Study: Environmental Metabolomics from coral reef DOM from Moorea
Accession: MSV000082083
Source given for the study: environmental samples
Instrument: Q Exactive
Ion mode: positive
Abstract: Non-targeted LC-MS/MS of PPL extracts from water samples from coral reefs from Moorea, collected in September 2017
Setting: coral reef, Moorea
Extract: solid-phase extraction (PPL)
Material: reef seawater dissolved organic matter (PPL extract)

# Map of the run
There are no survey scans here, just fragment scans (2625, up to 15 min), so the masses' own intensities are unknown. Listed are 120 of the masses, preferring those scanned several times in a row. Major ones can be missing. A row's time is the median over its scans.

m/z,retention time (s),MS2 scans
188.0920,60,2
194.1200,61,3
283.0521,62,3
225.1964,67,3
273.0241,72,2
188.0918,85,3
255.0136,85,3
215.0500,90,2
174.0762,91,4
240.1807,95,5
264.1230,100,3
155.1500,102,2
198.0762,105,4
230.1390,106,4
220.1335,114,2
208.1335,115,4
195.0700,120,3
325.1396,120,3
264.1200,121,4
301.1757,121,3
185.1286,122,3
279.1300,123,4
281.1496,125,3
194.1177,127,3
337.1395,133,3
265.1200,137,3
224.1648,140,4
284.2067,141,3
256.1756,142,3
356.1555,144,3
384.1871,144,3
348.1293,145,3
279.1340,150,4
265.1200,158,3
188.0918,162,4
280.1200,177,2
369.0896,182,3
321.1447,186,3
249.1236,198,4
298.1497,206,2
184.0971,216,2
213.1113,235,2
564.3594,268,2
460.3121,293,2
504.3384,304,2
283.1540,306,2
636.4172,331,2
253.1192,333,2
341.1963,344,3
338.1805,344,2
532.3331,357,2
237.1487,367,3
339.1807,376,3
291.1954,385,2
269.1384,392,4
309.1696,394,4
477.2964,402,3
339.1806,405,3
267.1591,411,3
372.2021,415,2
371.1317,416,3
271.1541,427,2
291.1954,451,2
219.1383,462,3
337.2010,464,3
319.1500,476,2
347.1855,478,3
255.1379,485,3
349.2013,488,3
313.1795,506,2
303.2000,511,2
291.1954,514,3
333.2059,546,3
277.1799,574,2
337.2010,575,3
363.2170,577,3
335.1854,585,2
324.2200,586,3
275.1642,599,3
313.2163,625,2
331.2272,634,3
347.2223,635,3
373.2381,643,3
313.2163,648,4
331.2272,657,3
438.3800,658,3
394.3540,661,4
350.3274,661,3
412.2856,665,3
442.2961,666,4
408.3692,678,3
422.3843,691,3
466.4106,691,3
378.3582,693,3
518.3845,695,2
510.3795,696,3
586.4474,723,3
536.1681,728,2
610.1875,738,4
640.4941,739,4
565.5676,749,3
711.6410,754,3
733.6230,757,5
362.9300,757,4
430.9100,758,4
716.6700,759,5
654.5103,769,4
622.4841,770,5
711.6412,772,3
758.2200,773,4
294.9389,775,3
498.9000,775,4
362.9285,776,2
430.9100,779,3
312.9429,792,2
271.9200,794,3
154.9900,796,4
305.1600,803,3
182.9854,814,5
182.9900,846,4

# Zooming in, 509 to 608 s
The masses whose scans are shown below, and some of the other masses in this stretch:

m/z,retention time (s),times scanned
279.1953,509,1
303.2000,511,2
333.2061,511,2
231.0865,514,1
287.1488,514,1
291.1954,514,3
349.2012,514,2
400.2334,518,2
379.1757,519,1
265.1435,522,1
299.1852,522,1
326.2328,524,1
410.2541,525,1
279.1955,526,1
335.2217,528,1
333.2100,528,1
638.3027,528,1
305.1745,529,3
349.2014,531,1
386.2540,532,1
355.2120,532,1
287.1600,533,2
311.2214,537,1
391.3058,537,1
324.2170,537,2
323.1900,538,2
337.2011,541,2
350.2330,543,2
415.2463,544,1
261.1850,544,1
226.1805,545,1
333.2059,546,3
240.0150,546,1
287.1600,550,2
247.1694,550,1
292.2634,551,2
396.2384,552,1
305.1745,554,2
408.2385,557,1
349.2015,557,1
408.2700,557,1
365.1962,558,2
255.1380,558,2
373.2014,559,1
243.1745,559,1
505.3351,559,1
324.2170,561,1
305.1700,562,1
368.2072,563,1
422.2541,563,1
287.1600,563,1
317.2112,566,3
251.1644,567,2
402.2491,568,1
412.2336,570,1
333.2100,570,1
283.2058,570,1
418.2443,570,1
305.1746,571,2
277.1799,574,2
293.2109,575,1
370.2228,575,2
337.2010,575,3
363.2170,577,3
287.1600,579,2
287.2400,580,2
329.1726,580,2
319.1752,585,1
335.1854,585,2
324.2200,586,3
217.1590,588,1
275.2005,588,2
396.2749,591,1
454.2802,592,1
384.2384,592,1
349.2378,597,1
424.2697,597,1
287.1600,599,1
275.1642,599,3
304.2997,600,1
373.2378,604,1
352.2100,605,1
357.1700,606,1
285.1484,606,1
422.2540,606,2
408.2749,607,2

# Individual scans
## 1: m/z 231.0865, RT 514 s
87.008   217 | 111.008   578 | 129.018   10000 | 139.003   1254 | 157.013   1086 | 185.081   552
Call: Composition C10H15O6+; not identified further. (p = 1.00).
Fragment ions: 185.081 C9H13O4+ (loss of CH2O2) | 157.013 C6H5O5+ (loss of C4H10O) | 129.018 C5H5O4+ (loss of C5H10O2) | 111.008 C5H3O3+ (loss of C5H12O3)

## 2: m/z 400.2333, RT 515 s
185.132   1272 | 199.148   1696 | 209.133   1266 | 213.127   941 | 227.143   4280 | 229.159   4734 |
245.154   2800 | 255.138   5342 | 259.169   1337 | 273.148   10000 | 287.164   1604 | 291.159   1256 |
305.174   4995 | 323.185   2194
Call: Ion C20H34NO7+, likely [M+NH4]+ of C20H30O7; structure open. (p = 1.00).
Fragment ions: 323.185 C18H27O5+ (loss of C2H7NO2) | 305.174 C18H25O4+ | 291.159 C17H23O4+ | 287.164 C18H23O3+ | 273.148 C17H21O3+ | 259.169 C17H23O2+ | 255.138 C17H19O2+ | 213.127 C15H17O+ | 209.133 C16H17+ | 199.148 C15H19+ | 185.132 C14H17+

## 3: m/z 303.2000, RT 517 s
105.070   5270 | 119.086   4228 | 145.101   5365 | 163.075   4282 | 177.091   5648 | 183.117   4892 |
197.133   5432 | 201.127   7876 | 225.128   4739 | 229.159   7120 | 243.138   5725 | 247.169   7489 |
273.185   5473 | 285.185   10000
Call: Reads as calcium adduct ion (CaC18H31O+). (p = 0.53)

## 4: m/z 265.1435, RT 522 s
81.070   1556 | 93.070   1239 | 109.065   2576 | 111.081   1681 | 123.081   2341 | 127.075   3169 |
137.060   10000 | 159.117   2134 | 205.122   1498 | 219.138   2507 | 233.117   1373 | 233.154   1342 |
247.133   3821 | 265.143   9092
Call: Composition C15H21O4+; not identified further. (p = 1.00).
Fragment ions: 265.143 C15H21O4+ (precursor) | 247.133 C15H19O3+ (loss of H2O) | 233.117 C14H17O3+ (loss of CH4O) | 219.138 C14H19O2+ (loss of CH2O2) | 205.122 C13H17O2+ (loss of C2H4O2) | 159.117 C12H15+ (loss of C3H6O4) | 137.060 C8H9O2+ (loss of C7H12O2) | 127.075 C7H11O2+ (loss of C8H10O2) | 123.081 C8H11O+ (loss of C7H10O3) | 111.081 C7H11O+ (loss of C8H10O3) | 109.065 C7H9O+ (loss of C8H12O3) | 93.070 C7H9+ (loss of C8H12O4) | 81.070 C6H9+ (loss of C9H12O4)

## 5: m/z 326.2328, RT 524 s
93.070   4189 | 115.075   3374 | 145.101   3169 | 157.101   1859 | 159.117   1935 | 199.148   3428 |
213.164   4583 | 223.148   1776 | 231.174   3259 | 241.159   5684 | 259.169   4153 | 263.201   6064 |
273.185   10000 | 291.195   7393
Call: Composition C18H32NO4+; not identified further. (p = 1.00).
Fragment ions: 291.195 C18H27O3+ (loss of H2O + NH3) | 273.185 C18H25O2+ (loss of 2 H2O + NH3) | 263.201 C17H27O2+ (loss of CH5NO2) | 259.169 C17H23O2+ | 241.159 C17H21O+ | 231.174 C16H23O+ | 223.148 C17H19+ | 213.164 C16H21+ | 199.148 C15H19+ | 159.117 C12H15+ | 157.101 C12H13+ | 115.075 C6H11O2+ | 93.070 C7H9+

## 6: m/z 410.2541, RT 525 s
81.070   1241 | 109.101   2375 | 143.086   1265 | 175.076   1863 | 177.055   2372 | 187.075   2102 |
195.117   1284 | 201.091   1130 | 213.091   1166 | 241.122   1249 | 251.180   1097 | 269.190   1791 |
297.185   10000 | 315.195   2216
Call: Ion C22H36NO6+, likely [M+NH4]+ of C22H32O6; structure open. (p = 0.99).
Fragment ions: 315.195 C20H27O3+ | 297.185 C20H25O2+ | 269.190 C19H25O+ | 251.180 C19H23+ | 213.091 C14H13O2+ | 201.091 C13H13O2+ | 195.117 C15H15+ | 187.075 C12H11O2+ | 177.055 C10H9O3+ | 175.076 C11H11O2+ | 143.086 C11H11+ | 109.101 C8H13+ | 81.070 C6H9+

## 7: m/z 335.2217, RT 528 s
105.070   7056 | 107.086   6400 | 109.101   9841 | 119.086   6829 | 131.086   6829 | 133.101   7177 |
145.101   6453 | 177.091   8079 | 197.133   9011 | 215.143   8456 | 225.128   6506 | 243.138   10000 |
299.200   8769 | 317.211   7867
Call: Ion C20H31O4+, likely [M+H]+ of C20H30O4; structure open. This scan alone may not settle the call. (p = 0.85).
Fragment ions: 317.211 C20H29O3+ (loss of H2O) | 215.143 C15H19O+ (loss of C5H12O3) | 177.091 C11H13O2+ (loss of C9H18O2) | 133.101 C10H13+ | 119.086 C9H11+ | 109.101 C8H13+ | 107.086 C8H11+ | 105.070 C8H9+
Structure candidates for C20H30O4 [M+H]+, most likely first: CC1C2=CC(=O)OC2(O)CC2C1CCC1C(C)(C)CCC(O)C21C 6% | CC(C)=CCCC(C)C1C(O)CC(C)=CCC=C2C(=O)OC(O)C21 4% | CC(C)=CCCC1(C)CCC(O)C2(C)C3C(=CCC12)C(=O)OC3O 3% | none of these 87%

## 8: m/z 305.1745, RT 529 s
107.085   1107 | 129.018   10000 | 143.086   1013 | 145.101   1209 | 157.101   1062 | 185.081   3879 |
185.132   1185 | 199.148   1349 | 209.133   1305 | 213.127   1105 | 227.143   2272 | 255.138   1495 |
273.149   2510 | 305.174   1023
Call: Tentative composition C18H25O4+. This scan alone may not settle the call. (p = 0.72).
Fragment ions: 305.174 C18H25O4+ (precursor) | 273.149 C17H21O3+ (loss of CH4O) | 255.138 C17H19O2+ | 227.143 C16H19O+ (loss of C2H6O3) | 213.127 C15H17O+ (loss of C3H8O3) | 209.133 C16H17+ | 199.148 C15H19+ (loss of C3H6O4) | 185.132 C14H17+ (loss of C4H8O4) | 185.081 C9H13O4+ (loss of C9H12) | 157.101 C12H13+ (loss of C6H12O4) | 143.086 C11H11+ (loss of C7H14O4) | 129.018 C5H5O4+ (loss of C13H20) | 107.085 C8H11+ (loss of C10H14O4)

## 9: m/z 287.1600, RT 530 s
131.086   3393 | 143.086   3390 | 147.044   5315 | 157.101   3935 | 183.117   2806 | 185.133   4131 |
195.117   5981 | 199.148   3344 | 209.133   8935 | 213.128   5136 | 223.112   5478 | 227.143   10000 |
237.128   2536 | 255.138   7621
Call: Unknown.

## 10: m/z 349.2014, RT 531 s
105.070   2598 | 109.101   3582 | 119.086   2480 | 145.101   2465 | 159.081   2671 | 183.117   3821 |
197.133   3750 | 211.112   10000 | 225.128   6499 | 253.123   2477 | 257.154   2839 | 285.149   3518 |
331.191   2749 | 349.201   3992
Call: Tentative composition C20H29O5+. (p = 0.84).
Fragment ions: 349.201 C20H29O5+ (precursor) | 331.191 C20H27O4+ (loss of H2O) | 285.149 C18H21O3+ | 257.154 C17H21O2+ (loss of C3H8O3) | 253.123 C17H17O2+ | 197.133 C15H17+ (loss of C5H12O5) | 183.117 C14H15+ (loss of C6H14O5) | 159.081 C11H11O+ (loss of C9H18O4) | 119.086 C9H11+ | 109.101 C8H13+ | 105.070 C8H9+

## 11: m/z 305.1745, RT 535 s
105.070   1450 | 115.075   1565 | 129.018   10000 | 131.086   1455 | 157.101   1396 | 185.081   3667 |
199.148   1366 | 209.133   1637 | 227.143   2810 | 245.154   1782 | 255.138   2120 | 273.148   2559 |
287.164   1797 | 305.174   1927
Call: Composition C18H25O4+; not identified further. This scan alone may not settle the call. (p = 0.90).
Fragment ions: 305.174 C18H25O4+ (precursor) | 287.164 C18H23O3+ (loss of H2O) | 255.138 C17H19O2+ | 245.154 C16H21O2+ (loss of C2H4O2) | 227.143 C16H19O+ (loss of C2H6O3) | 209.133 C16H17+ | 199.148 C15H19+ (loss of C3H6O4) | 185.081 C9H13O4+ (loss of C9H12) | 157.101 C12H13+ (loss of C6H12O4) | 129.018 C5H5O4+ (loss of C13H20) | 115.075 C6H11O2+ (loss of C12H14O2) | 105.070 C8H9+

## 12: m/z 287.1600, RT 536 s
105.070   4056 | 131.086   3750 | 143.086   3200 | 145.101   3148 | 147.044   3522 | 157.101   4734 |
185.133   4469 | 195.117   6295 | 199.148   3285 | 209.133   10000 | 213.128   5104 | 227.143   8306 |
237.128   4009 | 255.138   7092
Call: By mass alone: 105.070 C8H9+.

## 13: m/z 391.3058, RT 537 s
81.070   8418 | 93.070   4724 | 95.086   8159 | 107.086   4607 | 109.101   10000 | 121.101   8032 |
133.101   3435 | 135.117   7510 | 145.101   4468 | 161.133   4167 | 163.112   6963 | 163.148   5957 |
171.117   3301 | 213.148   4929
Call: Ion C21H43O6+, likely [M+H]+ of C21H42O6; structure open. (p = 0.98).
Fragment ions: 213.148 C12H21O3+ | 171.117 C13H15+ | 163.148 C12H19+ | 163.112 C11H15O+ | 161.133 C12H17+ | 135.117 C10H15+ | 133.101 C10H13+ | 121.101 C9H13+ | 109.101 C8H13+ | 107.086 C8H11+ | 95.086 C7H11+ | 93.070 C7H9+ | 81.070 C6H9+

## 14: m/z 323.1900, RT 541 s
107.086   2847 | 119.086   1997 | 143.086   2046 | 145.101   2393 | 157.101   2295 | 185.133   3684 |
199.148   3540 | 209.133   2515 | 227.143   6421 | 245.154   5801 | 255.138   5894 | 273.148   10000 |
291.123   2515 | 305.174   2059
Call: By mass alone: 157.101 C12H13+, 143.086 C11H11+, 119.086 C9H11+, 107.086 C8H11+.

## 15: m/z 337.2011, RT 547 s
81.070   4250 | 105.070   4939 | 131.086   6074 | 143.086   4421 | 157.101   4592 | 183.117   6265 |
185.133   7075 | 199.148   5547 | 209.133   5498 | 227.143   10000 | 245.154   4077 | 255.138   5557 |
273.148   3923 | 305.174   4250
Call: Ion C19H29O5+, likely [M+H]+ of C19H28O5; structure open. (p = 0.85).
Fragment ions: 305.174 C18H25O4+ (loss of CH4O) | 273.148 C17H21O3+ | 255.138 C17H19O2+ | 245.154 C16H21O2+ (loss of C3H8O3) | 227.143 C16H19O+ | 209.133 C16H17+ | 199.148 C15H19+ (loss of C4H10O5) | 185.133 C14H17+ (loss of C5H12O5) | 183.117 C14H15+ | 157.101 C12H13+ (loss of C7H16O5) | 143.086 C11H11+ (loss of C8H18O5) | 105.070 C8H9+ | 81.070 C6H9+

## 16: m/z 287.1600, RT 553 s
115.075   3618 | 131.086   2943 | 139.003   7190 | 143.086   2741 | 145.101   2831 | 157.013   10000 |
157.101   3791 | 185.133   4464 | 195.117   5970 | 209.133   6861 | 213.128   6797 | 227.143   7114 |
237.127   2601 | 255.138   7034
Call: By mass alone: 157.013 C6H5O5+, 115.075 C6H11O2+.

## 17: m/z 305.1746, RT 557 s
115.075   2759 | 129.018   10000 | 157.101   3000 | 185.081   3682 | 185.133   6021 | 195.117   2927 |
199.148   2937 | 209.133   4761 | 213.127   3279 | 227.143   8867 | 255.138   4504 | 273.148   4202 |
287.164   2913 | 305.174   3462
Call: Composition C18H25O4+; not identified further. This scan alone may not settle the call. (p = 0.96).
Fragment ions: 305.174 C18H25O4+ (precursor) | 287.164 C18H23O3+ (loss of H2O) | 273.148 C17H21O3+ (loss of CH4O) | 255.138 C17H19O2+ | 227.143 C16H19O+ (loss of C2H6O3) | 213.127 C15H17O+ (loss of C3H8O3) | 209.133 C16H17+ | 199.148 C15H19+ (loss of C3H6O4) | 195.117 C15H15+ | 185.133 C14H17+ (loss of C4H8O4) | 185.081 C9H13O4+ (loss of C9H12) | 157.101 C12H13+ (loss of C6H12O4) | 129.018 C5H5O4+ (loss of C13H20) | 115.075 C6H11O2+ (loss of C12H14O2)

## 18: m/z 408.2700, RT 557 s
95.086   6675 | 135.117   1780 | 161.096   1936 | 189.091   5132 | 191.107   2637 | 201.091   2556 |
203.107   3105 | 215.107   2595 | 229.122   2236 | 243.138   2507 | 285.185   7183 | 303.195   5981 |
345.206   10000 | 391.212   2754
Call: By mass alone: 135.117 C10H15+, 95.086 C7H11+.

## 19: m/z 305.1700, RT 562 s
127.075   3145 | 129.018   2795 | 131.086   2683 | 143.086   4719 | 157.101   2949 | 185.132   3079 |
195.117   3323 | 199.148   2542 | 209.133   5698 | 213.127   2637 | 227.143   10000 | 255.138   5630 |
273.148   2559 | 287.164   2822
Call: By mass alone: 157.101 C12H13+, 143.086 C11H11+, 129.018 C5H5O4+, 127.075 C7H11O2+.

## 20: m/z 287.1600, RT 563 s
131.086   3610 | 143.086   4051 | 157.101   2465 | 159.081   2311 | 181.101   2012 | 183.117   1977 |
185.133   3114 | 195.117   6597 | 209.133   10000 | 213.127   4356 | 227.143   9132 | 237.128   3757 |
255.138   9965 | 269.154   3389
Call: Not annotated.

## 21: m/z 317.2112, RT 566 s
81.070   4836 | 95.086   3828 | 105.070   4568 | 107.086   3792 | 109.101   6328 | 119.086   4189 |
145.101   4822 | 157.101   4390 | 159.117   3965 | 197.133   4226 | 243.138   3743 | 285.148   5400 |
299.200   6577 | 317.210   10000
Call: Composition C20H29O3+; not identified further. (p = 1.00).
Fragment ions: 317.210 C20H29O3+ (precursor) | 243.138 C16H19O2+ (loss of C4H10O) | 197.133 C15H17+ (loss of C5H12O3) | 159.117 C12H15+ (loss of C8H14O3) | 157.101 C12H13+ (loss of C8H16O3) | 119.086 C9H11+ (loss of C11H18O3) | 109.101 C8H13+ | 107.086 C8H11+ | 105.070 C8H9+ | 95.086 C7H11+ | 81.070 C6H9+

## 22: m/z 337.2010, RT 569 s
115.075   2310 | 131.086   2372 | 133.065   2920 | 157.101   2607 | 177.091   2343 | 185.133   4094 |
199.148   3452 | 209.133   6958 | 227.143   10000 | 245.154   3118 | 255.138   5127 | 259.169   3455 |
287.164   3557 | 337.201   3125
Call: Ion C19H29O5+, likely [M+H]+ of C19H28O5; structure open. (p = 0.83).
Fragment ions: 337.201 C19H29O5+ (precursor) | 287.164 C18H23O3+ | 259.169 C17H23O2+ (loss of C2H6O3) | 255.138 C17H19O2+ | 245.154 C16H21O2+ (loss of C3H8O3) | 227.143 C16H19O+ | 209.133 C16H17+ | 199.148 C15H19+ (loss of C4H10O5) | 185.133 C14H17+ (loss of C5H12O5) | 177.091 C11H13O2+ (loss of C8H16O3) | 157.101 C12H13+ (loss of C7H16O5) | 133.065 C9H9O+ | 115.075 C6H11O2+

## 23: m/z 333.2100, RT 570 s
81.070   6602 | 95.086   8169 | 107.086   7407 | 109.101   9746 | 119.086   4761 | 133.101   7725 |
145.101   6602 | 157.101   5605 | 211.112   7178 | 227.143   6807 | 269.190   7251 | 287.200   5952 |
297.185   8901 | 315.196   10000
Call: By mass alone: 157.101 C12H13+, 133.101 C10H13+, 119.086 C9H11+, 109.101 C8H13+, 107.086 C8H11+, 95.086 C7H11+, 81.070 C6H9+.

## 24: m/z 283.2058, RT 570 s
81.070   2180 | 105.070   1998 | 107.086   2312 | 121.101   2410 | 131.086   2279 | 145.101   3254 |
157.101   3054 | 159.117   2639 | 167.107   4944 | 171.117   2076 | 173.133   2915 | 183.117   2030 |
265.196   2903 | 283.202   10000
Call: Losses from the precursor: H2O to 265.196. By mass alone: 173.133 C13H17+, 171.117 C13H15+, 159.117 C12H15+, 157.101 C12H13+, 121.101 C9H13+, 107.086 C8H11+, 105.070 C8H9+, 81.070 C6H9+.

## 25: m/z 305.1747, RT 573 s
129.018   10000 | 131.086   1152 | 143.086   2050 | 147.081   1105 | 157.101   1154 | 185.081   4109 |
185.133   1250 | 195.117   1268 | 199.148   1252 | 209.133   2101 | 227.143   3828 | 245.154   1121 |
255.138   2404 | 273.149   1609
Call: Composition C18H25O4+; not identified further. This scan alone may not settle the call. (p = 0.97).
Fragment ions: 273.149 C17H21O3+ (loss of CH4O) | 255.138 C17H19O2+ | 245.154 C16H21O2+ (loss of C2H4O2) | 227.143 C16H19O+ (loss of C2H6O3) | 209.133 C16H17+ | 199.148 C15H19+ (loss of C3H6O4) | 195.117 C15H15+ | 185.133 C14H17+ (loss of C4H8O4) | 185.081 C9H13O4+ (loss of C9H12) | 157.101 C12H13+ (loss of C6H12O4) | 147.081 C10H11O+ (loss of C8H14O3) | 143.086 C11H11+ (loss of C7H14O4) | 129.018 C5H5O4+ (loss of C13H20)

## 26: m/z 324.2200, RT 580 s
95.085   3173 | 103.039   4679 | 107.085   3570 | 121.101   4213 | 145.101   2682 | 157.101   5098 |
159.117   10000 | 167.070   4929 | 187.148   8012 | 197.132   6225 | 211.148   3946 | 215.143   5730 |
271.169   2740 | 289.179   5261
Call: By mass alone: 159.117 C12H15+, 121.101 C9H13+, 107.085 C8H11+, 103.039 C4H7O3+, 95.085 C7H11+.

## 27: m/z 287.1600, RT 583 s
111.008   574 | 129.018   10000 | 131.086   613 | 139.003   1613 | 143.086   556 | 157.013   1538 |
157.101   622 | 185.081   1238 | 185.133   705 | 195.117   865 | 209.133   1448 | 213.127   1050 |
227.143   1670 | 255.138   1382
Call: By mass alone: 157.013 C6H5O5+, 129.018 C5H5O4+, 111.008 C5H3O3+.

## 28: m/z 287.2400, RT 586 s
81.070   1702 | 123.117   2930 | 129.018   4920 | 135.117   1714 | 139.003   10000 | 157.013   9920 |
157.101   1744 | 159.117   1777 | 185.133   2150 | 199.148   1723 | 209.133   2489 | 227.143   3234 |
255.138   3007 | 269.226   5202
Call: By mass alone: 81.070 C6H9+.

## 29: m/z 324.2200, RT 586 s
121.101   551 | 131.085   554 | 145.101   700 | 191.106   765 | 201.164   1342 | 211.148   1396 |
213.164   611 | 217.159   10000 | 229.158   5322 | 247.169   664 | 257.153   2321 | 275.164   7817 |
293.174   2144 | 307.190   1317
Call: By mass alone: 121.101 C9H13+.

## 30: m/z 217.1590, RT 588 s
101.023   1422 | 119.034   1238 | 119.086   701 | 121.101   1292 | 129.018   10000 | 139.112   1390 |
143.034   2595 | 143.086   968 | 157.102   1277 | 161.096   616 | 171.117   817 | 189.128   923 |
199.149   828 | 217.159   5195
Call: Composition C15H21O+; not identified further. Much of the strong signal is not assigned to this ion.

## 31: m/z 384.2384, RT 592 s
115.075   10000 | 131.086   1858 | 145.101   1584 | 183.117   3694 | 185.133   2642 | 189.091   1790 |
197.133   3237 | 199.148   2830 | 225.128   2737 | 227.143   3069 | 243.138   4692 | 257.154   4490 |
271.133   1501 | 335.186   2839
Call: Tentative composition C20H34NO6+. (p = 0.81).
Fragment ions: 335.186 C19H27O5+ | 271.133 C17H19O3+ | 257.154 C17H21O2+ | 199.148 C15H19+ | 197.133 C15H17+ | 189.091 C12H13O2+ | 185.133 C14H17+ | 183.117 C14H15+ | 115.075 C6H11O2+

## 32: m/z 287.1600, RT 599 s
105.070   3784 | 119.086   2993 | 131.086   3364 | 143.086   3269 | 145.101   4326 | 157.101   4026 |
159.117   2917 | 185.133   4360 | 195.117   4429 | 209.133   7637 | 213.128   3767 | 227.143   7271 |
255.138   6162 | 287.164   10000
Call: By mass alone: 159.117 C12H15+, 119.086 C9H11+, 105.070 C8H9+.

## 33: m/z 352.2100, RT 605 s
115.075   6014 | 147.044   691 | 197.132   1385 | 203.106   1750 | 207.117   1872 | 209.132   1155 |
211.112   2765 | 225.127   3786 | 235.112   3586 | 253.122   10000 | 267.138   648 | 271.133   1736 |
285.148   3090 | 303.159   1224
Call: By mass alone: 115.075 C6H11O2+.

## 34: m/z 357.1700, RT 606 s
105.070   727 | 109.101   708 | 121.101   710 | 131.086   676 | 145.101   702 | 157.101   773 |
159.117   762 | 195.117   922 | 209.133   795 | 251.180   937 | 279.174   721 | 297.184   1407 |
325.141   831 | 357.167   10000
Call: Losses from the precursor: C6H10O5 to 195.117. By mass alone: 159.117 C12H15+, 157.101 C12H13+, 121.101 C9H13+, 109.101 C8H13+, 105.070 C8H9+.

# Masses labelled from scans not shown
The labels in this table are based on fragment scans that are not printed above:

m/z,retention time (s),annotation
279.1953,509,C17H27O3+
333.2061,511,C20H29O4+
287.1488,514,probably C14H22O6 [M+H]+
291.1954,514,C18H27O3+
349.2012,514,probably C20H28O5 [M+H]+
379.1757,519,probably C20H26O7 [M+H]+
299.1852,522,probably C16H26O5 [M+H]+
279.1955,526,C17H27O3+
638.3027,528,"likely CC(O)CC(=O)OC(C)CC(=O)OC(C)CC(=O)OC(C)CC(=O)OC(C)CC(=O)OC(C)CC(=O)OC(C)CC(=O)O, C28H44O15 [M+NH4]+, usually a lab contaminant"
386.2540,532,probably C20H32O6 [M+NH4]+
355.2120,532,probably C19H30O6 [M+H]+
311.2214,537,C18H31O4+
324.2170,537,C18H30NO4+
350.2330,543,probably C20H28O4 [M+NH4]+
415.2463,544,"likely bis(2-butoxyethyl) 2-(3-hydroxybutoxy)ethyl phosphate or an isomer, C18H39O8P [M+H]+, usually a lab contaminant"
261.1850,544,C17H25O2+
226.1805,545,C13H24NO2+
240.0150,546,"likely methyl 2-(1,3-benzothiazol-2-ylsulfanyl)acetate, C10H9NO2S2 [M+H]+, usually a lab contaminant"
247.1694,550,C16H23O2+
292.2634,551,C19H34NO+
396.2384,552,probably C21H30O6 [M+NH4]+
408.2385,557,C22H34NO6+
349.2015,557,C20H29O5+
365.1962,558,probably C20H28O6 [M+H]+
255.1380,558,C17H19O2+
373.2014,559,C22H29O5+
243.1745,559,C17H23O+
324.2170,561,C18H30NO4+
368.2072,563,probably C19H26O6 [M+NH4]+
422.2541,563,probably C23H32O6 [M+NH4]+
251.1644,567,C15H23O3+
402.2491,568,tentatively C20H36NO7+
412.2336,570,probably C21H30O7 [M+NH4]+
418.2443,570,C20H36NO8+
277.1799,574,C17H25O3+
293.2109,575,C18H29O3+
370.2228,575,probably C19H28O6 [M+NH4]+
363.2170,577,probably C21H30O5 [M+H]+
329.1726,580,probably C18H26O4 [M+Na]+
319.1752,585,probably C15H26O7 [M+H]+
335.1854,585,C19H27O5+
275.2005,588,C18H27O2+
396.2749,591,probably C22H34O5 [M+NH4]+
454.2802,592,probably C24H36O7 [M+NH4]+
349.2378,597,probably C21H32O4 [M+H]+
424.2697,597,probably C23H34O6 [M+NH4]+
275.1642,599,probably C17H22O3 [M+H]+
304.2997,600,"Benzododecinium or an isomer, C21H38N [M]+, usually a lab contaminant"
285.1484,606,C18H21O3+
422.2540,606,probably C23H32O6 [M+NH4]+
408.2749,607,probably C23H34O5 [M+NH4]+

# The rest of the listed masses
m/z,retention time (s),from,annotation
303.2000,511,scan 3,probably a calcium adduct ion
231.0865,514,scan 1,C10H15O6+
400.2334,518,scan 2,probably C20H30O7 [M+NH4]+
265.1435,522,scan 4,C15H21O4+
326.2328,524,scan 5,C18H32NO4+
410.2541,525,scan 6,probably C22H32O6 [M+NH4]+
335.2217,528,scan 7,probably C20H30O4 [M+H]+
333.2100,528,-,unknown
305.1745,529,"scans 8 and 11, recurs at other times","tentatively C18H25O4+ (perhaps background, or a peak's tail)"
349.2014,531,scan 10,tentatively C20H29O5+
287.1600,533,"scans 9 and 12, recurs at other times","unknown (perhaps background, or a peak's tail)"
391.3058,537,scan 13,probably C21H42O6 [M+H]+
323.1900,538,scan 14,unknown
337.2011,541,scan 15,probably C19H28O5 [M+H]+
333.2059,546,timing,probably [M+H]+ of the molecule that gives 350.2330 (C20H28O4)
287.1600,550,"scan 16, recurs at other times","unknown (perhaps background, or a peak's tail)"
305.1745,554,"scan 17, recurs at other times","probably C18H25O4+ (perhaps background, or a peak's tail)"
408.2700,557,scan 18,unknown
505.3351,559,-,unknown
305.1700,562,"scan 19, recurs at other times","unknown (perhaps background, or a peak's tail)"
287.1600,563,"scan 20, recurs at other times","unknown (perhaps background, or a peak's tail)"
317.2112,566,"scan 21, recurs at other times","C20H29O3+ (perhaps background, or a peak's tail)"
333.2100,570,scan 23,unknown
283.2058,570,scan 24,unknown
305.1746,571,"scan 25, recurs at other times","probably C18H25O4+ (perhaps background, or a peak's tail)"
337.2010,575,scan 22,probably C19H28O5 [M+H]+
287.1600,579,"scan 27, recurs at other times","unknown (perhaps background, or a peak's tail)"
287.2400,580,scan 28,unknown
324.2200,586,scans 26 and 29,unknown
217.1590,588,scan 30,probably C15H21O+ (the spectrum may be mixed)
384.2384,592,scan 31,tentatively C20H34NO6+
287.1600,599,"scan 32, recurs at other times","unknown (perhaps background, or a peak's tail)"
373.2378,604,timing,probably [M+H-H2O]+ of the molecule that gives 408.2749 (C23H34O5)
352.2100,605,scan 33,unknown
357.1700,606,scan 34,unknown

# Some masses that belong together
- At 543 s, 2 masses probably come from one molecule, C20H28O4: 350.2330 [M+NH4]+ and 333.2059 [M+H]+.
- At 607 s, 2 masses probably come from one molecule, C23H34O5: 408.2749 [M+NH4]+ and 373.2378 [M+H-H2O]+.